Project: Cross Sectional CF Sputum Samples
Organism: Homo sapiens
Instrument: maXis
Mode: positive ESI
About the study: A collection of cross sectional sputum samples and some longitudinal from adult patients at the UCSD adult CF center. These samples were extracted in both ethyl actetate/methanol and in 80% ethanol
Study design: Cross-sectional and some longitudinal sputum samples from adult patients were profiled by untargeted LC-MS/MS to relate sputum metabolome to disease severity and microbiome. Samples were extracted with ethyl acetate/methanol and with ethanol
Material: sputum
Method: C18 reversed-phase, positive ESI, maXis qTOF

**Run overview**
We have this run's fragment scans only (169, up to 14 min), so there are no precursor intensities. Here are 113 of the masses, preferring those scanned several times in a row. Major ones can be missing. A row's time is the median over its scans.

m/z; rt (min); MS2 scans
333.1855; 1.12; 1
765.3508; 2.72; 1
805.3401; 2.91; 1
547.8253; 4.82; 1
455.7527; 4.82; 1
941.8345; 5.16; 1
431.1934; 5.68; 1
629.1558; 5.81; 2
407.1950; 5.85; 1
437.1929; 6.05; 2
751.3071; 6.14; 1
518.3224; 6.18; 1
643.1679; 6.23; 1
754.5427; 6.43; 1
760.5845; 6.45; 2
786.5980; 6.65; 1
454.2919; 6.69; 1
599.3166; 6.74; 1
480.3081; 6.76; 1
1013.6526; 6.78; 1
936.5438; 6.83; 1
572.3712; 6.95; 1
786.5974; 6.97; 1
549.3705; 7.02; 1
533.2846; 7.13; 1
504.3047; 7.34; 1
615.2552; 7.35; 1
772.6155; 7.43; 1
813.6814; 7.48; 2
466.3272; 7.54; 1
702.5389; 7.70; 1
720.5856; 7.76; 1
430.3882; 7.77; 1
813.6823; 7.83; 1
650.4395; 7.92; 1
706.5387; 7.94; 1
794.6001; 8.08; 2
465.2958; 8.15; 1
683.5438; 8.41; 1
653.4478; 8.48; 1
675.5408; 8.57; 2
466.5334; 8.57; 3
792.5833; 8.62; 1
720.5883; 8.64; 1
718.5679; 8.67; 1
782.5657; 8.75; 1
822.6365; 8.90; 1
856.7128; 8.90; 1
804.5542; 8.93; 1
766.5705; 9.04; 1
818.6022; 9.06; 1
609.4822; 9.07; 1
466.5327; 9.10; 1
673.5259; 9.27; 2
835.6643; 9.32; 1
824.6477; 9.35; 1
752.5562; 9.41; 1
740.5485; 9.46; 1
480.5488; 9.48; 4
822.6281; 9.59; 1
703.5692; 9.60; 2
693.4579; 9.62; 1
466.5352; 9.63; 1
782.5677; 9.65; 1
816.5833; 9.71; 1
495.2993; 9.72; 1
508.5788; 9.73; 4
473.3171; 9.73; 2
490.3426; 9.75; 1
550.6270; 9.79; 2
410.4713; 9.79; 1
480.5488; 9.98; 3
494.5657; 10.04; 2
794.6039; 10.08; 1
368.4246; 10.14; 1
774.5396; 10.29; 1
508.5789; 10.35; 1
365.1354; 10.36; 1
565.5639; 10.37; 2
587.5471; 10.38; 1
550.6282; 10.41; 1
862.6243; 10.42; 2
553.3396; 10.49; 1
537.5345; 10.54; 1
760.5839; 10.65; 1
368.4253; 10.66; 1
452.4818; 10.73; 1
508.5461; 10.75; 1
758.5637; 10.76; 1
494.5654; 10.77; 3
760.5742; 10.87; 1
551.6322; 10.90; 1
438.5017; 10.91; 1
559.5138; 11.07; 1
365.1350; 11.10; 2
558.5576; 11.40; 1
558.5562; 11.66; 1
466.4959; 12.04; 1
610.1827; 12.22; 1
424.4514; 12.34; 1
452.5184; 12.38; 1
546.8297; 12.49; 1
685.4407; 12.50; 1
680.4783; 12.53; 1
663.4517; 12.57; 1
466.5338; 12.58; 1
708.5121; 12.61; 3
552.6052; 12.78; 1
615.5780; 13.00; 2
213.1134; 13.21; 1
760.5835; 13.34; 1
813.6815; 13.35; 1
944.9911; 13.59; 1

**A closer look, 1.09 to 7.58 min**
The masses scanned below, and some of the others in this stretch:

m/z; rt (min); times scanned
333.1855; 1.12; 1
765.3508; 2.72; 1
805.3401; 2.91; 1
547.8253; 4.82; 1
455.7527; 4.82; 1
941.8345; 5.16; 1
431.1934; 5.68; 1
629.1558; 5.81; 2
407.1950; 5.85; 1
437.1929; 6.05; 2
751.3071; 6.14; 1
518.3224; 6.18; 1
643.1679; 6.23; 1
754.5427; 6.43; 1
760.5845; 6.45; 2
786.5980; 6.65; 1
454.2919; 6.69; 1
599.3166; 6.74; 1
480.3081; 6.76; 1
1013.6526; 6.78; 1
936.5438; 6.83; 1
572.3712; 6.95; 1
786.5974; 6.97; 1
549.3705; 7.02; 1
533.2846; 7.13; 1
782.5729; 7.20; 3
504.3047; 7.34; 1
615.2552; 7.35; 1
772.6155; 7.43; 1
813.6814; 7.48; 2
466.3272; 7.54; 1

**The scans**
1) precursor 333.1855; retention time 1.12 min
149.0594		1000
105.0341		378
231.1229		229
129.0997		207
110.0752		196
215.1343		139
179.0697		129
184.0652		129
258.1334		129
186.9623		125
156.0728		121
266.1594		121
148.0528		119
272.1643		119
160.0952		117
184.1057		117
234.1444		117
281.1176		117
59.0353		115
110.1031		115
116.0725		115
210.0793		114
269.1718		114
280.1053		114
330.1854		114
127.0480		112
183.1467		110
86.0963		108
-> Fragments with one fitting formula: 86.0963 C5H12N+.

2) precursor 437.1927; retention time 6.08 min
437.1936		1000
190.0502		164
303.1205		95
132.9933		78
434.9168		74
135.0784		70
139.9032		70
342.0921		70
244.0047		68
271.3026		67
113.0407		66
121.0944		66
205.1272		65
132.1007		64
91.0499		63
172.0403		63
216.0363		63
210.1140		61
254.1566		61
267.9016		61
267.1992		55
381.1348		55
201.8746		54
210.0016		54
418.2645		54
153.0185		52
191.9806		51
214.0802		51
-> Tentative composition C24H30NaO6+. A better scan would help confirm this.

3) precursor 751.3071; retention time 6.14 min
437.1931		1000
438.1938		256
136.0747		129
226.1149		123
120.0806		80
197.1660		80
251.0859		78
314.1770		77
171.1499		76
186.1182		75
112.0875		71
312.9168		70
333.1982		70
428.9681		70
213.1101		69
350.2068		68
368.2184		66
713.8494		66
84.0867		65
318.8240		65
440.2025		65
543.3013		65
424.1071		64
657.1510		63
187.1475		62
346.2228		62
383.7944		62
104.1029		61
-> Fragments with one fitting formula: 171.1499 C9H19N2O+, 120.0806 C8H10N+.

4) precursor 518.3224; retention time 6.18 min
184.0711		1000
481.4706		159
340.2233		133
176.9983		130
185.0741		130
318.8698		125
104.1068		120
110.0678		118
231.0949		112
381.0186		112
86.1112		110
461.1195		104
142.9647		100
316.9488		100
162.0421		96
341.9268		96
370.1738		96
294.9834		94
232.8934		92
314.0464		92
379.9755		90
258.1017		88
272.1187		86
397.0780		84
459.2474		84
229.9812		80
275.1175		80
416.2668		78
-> Tentative composition C26H49NO7P+.

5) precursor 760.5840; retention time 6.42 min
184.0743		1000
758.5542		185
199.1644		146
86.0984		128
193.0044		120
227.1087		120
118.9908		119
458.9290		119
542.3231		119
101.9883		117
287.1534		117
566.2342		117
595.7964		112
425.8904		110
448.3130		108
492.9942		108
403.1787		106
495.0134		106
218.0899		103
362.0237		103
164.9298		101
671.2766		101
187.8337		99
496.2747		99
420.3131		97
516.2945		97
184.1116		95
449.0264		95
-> [M+H]+ of PC 34:1, C42H82NO8P (rule-based lipid annotation).
Annotated peaks:
  184.1116 = C13H14N+
  193.0044 = C9H6O3P+
  287.1534 = C17H21NO3+•

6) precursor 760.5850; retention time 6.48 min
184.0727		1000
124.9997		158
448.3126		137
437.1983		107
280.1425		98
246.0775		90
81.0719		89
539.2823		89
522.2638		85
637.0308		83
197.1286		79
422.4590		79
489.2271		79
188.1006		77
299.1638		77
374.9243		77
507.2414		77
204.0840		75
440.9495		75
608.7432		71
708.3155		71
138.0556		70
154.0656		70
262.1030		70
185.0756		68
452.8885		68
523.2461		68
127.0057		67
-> PC 34:1, C42H82NO8P, [M+H]+; phosphatidylcholine by its class-specific fragments.
Annotated peaks:
  124.9997 = C2H6O4P+
  138.0556 = C7H8NO2+
  154.0656 = C11H8N+
  246.0775 = C13H12NO4+

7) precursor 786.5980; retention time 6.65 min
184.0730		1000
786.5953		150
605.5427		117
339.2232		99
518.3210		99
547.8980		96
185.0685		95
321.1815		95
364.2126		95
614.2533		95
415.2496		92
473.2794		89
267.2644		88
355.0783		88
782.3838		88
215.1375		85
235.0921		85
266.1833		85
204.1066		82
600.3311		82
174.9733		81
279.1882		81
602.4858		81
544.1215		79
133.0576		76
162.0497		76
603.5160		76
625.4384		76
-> Fragments are those of a phosphatidylcholine. Mass fits PC 36:2, C44H84NO8P, as [M+H]+.
Annotated peaks:
  321.1815 = C15H30O5P+
  364.2126 = C20H30NO5+
  415.2496 = C25H35O5+
  518.3210 = C26H49NO7P+
  786.5953 = C44H85NO8P+ precursor

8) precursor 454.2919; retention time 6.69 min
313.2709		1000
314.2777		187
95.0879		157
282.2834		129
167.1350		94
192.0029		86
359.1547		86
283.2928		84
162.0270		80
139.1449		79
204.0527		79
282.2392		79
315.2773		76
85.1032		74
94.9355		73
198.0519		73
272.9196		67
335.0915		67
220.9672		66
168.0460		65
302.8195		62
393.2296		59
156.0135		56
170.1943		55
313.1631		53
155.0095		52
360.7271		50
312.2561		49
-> Fragments are those of a lysophosphatidylethanolamine. Mass fits LPE 16:0, C21H44NO7P, as [M+H]+.
Annotated peaks:
  155.0095 = C3H8O5P+
  198.0519 = C5H13NO5P+

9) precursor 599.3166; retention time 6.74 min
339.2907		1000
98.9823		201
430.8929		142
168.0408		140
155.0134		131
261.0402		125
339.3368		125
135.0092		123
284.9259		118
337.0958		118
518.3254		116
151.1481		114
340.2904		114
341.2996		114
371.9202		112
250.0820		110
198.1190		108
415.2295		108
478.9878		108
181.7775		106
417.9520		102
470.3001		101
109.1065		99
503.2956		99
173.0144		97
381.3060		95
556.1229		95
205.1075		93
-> Tentatively the lipid LPI 18:1 (C27H51O12P, [M+H]+). Confidence 0.57.
Annotated peaks:
  151.1481 = C11H19+
  168.0408 = C8H8O4+•
  205.1075 = C9H17O5+
  250.0820 = C13H14O5+•
  261.0402 = C13H9O6+
  339.2907 = C21H39O3+
  503.2956 = C22H48O10P+ loss of C5H4O2

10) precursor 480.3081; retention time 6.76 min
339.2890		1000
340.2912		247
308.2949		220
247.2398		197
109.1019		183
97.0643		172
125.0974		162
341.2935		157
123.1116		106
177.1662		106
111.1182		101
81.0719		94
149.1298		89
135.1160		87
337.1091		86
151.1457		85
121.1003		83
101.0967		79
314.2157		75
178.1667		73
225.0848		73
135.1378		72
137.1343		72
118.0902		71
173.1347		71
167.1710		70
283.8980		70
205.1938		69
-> Ion formula C23H47NO7P+; adduct and structure open. Confidence 0.99. Class: Glycerophospholipids.
Annotated peaks:
  97.0643 = C6H9O+
  101.0967 = C6H13O+
  109.1019 = C8H13+
  121.1003 = C9H13+
  135.1160 = C10H15+
  205.1938 = C15H25+
  308.2949 = C20H38NO+
  339.2890 = C21H39O3+

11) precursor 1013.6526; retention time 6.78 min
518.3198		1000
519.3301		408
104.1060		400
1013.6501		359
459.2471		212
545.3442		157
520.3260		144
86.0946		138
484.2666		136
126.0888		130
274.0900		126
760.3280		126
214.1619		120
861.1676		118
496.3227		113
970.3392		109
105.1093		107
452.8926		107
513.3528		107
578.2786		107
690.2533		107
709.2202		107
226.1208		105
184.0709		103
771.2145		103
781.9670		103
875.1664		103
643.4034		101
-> Tentative composition C48H100N2NaO14P2+. Another ion of the same compound would help confirm this. Confidence 0.87.
Annotated peaks:
  104.1060 = C5H14NO+
  126.0888 = C5H13NNaO+
  1013.6501 = C48H100N2NaO14P2+ precursor

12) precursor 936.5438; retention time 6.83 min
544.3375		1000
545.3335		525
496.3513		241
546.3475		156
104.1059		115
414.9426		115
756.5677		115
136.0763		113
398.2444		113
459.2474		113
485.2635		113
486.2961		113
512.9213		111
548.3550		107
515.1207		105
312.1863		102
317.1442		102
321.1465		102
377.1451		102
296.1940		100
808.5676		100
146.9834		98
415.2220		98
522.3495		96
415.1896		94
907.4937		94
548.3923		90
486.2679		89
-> [M+Na]+ of C51H79NO13; a weak lead is Rapamycin, COC1CC2CCC(C)C(O)(O2)C(=O)C(=O)N2CCCCC2C(=O)OC(C(C)CC2CCC(O)C(OC)C2)CC(=O)C(C)=CC(C)C(O)C(OC)C(=O)C(C)CC(C)C=CC=CC=C1C or something close to it. Confidence 0.52.
Annotated peaks:
  104.1059 = C5H14NO+
  136.0763 = C8H10NO+
  317.1442 = C11H25O10+
  377.1451 = C16H25O10+
  398.2444 = C26H33NNaO+
  415.2220 = C26H32NaO3+
  485.2635 = C30H38NaO4+
  486.2961 = C30H41NNaO3+
  515.1207 = C25H23O12+
  544.3375 = C33H47NNaO4+
  545.3335 = C28H49O10+
  546.3475 = C24H52NO12+

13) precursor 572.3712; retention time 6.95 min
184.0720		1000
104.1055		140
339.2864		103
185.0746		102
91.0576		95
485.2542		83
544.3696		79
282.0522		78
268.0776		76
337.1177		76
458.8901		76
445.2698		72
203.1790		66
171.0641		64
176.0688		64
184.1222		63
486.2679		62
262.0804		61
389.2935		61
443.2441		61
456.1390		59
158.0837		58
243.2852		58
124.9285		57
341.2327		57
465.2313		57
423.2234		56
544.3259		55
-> lysophosphatidylcholine; LPC 22:4; C30H54NO7P; [M+H]+.
Annotated peaks:
  171.0641 = C8H11O4+
  203.1790 = C15H23+
  282.0522 = C12H13NO5P+
  445.2698 = C23H42O6P+

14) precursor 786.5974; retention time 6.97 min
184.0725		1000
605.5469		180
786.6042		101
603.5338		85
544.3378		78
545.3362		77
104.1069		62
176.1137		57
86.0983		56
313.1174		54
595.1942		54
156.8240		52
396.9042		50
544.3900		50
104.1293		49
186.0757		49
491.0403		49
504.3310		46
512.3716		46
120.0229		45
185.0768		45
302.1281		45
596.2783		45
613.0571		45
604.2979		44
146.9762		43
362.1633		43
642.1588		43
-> PC 36:2, C44H84NO8P, [M+H]+; phosphatidylcholine by its class-specific fragments.
Annotated peaks:
  104.1069 = C5H14NO+
  512.3716 = C25H55NO7P+
  544.3378 = C28H51NO7P+
  603.5338 = C39H71O4+
  605.5469 = C39H73O4+
  786.6042 = C44H85NO8P+ precursor

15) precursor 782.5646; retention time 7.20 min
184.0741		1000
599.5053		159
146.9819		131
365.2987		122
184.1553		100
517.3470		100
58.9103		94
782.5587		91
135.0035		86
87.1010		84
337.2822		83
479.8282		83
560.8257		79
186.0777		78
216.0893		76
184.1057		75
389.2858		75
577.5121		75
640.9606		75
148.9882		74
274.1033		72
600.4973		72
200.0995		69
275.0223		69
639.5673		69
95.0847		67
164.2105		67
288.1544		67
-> Tentatively the lipid PC 36:4 (C44H80NO8P, [M+H]+). Confidence 0.64.
Annotated peaks:
  95.0847 = C7H11+
  274.1033 = C8H21NO7P+
  389.2858 = C28H37O+
  599.5053 = C39H67O4+
  600.4973 = C38H66NO4+
  639.5673 = C43H75O3+

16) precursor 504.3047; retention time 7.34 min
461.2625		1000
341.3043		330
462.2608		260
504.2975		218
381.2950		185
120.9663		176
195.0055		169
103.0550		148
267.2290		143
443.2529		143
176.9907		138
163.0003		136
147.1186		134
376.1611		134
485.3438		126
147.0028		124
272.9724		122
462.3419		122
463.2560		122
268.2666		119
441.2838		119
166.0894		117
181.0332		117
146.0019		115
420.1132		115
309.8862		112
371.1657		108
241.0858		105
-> Likely the lipid LPE 18:0 (C23H48NO7P, [M+Na]+). Confidence 0.81.
Annotated peaks:
  103.0550 = C8H7+
  267.2290 = C15H32NaO2+
  341.3043 = C21H41O3+
  381.2950 = C21H42NaO4+
  443.2529 = C21H41NaO6P+ loss of C2H7NO
  461.2625 = C21H43NaO7P+ loss of C2H5N
  462.2608 = C20H42NNaO7P+ loss of C3H6

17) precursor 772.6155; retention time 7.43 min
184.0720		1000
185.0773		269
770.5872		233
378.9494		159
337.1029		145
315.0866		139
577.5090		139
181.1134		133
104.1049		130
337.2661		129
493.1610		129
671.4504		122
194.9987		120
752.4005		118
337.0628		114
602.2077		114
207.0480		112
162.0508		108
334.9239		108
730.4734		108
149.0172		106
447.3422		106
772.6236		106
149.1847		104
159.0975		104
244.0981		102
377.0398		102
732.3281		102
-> Tentative composition C44H87NO7P+. A better scan would help confirm this.

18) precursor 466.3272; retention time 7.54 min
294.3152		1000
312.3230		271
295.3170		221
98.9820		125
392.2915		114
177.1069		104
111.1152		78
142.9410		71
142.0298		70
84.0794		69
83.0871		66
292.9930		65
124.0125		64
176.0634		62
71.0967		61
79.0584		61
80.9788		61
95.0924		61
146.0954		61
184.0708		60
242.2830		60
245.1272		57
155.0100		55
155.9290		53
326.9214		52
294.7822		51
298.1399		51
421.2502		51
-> Likely the lipid LPE O-18:1 (C23H48NO6P, [M+H]+). Confidence 0.74.
Annotated peaks:
  146.0954 = C10H12N+
  155.0100 = C3H8O5P+
  242.2830 = C16H36N+
  294.3152 = C20H40N+
  298.1399 = C11H25NO6P+
  392.2915 = C20H43NO4P+ loss of C3H6O2

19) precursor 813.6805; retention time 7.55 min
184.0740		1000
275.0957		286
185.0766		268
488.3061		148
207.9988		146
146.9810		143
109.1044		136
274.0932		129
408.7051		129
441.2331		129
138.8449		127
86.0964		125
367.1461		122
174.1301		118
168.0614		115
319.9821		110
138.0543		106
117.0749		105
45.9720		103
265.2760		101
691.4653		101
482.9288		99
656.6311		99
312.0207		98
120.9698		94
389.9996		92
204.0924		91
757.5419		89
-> Tentative composition C47H94N2O6P+.

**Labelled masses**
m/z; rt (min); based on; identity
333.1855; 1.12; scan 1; not assigned
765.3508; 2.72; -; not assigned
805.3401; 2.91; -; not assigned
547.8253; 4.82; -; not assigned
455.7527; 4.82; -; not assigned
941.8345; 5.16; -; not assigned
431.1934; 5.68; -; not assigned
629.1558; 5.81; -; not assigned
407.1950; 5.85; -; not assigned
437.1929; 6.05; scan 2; tentatively C24H30NaO6+
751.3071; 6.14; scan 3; not assigned
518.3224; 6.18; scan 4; tentatively C26H49NO7P+
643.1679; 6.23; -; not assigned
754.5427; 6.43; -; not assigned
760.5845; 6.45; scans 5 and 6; PC 34:1, C42H82NO8P [M+H]+
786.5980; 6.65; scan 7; PC 36:2, C44H84NO8P [M+H]+
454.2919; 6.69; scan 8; LPE 16:0, C21H44NO7P [M+H]+
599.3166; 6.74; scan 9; tentatively LPI 18:1, C27H51O12P [M+H]+
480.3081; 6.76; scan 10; C23H47NO7P+
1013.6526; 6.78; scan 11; tentatively C48H100N2NaO14P2+
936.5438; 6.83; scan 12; tentatively Rapamycin or an isomer, C51H79NO13 [M+Na]+
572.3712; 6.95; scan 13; LPC 22:4, C30H54NO7P [M+H]+
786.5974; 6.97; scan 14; PC 36:2, C44H84NO8P [M+H]+
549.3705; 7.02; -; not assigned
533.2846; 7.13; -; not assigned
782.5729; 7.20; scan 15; tentatively PC 36:4, C44H80NO8P [M+H]+
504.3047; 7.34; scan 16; likely LPE 18:0, C23H48NO7P [M+Na]+
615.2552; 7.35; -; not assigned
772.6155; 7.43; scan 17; tentatively C44H87NO7P+
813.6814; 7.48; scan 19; tentatively C47H94N2O6P+
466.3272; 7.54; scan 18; likely LPE O-18:1, C23H48NO6P [M+H]+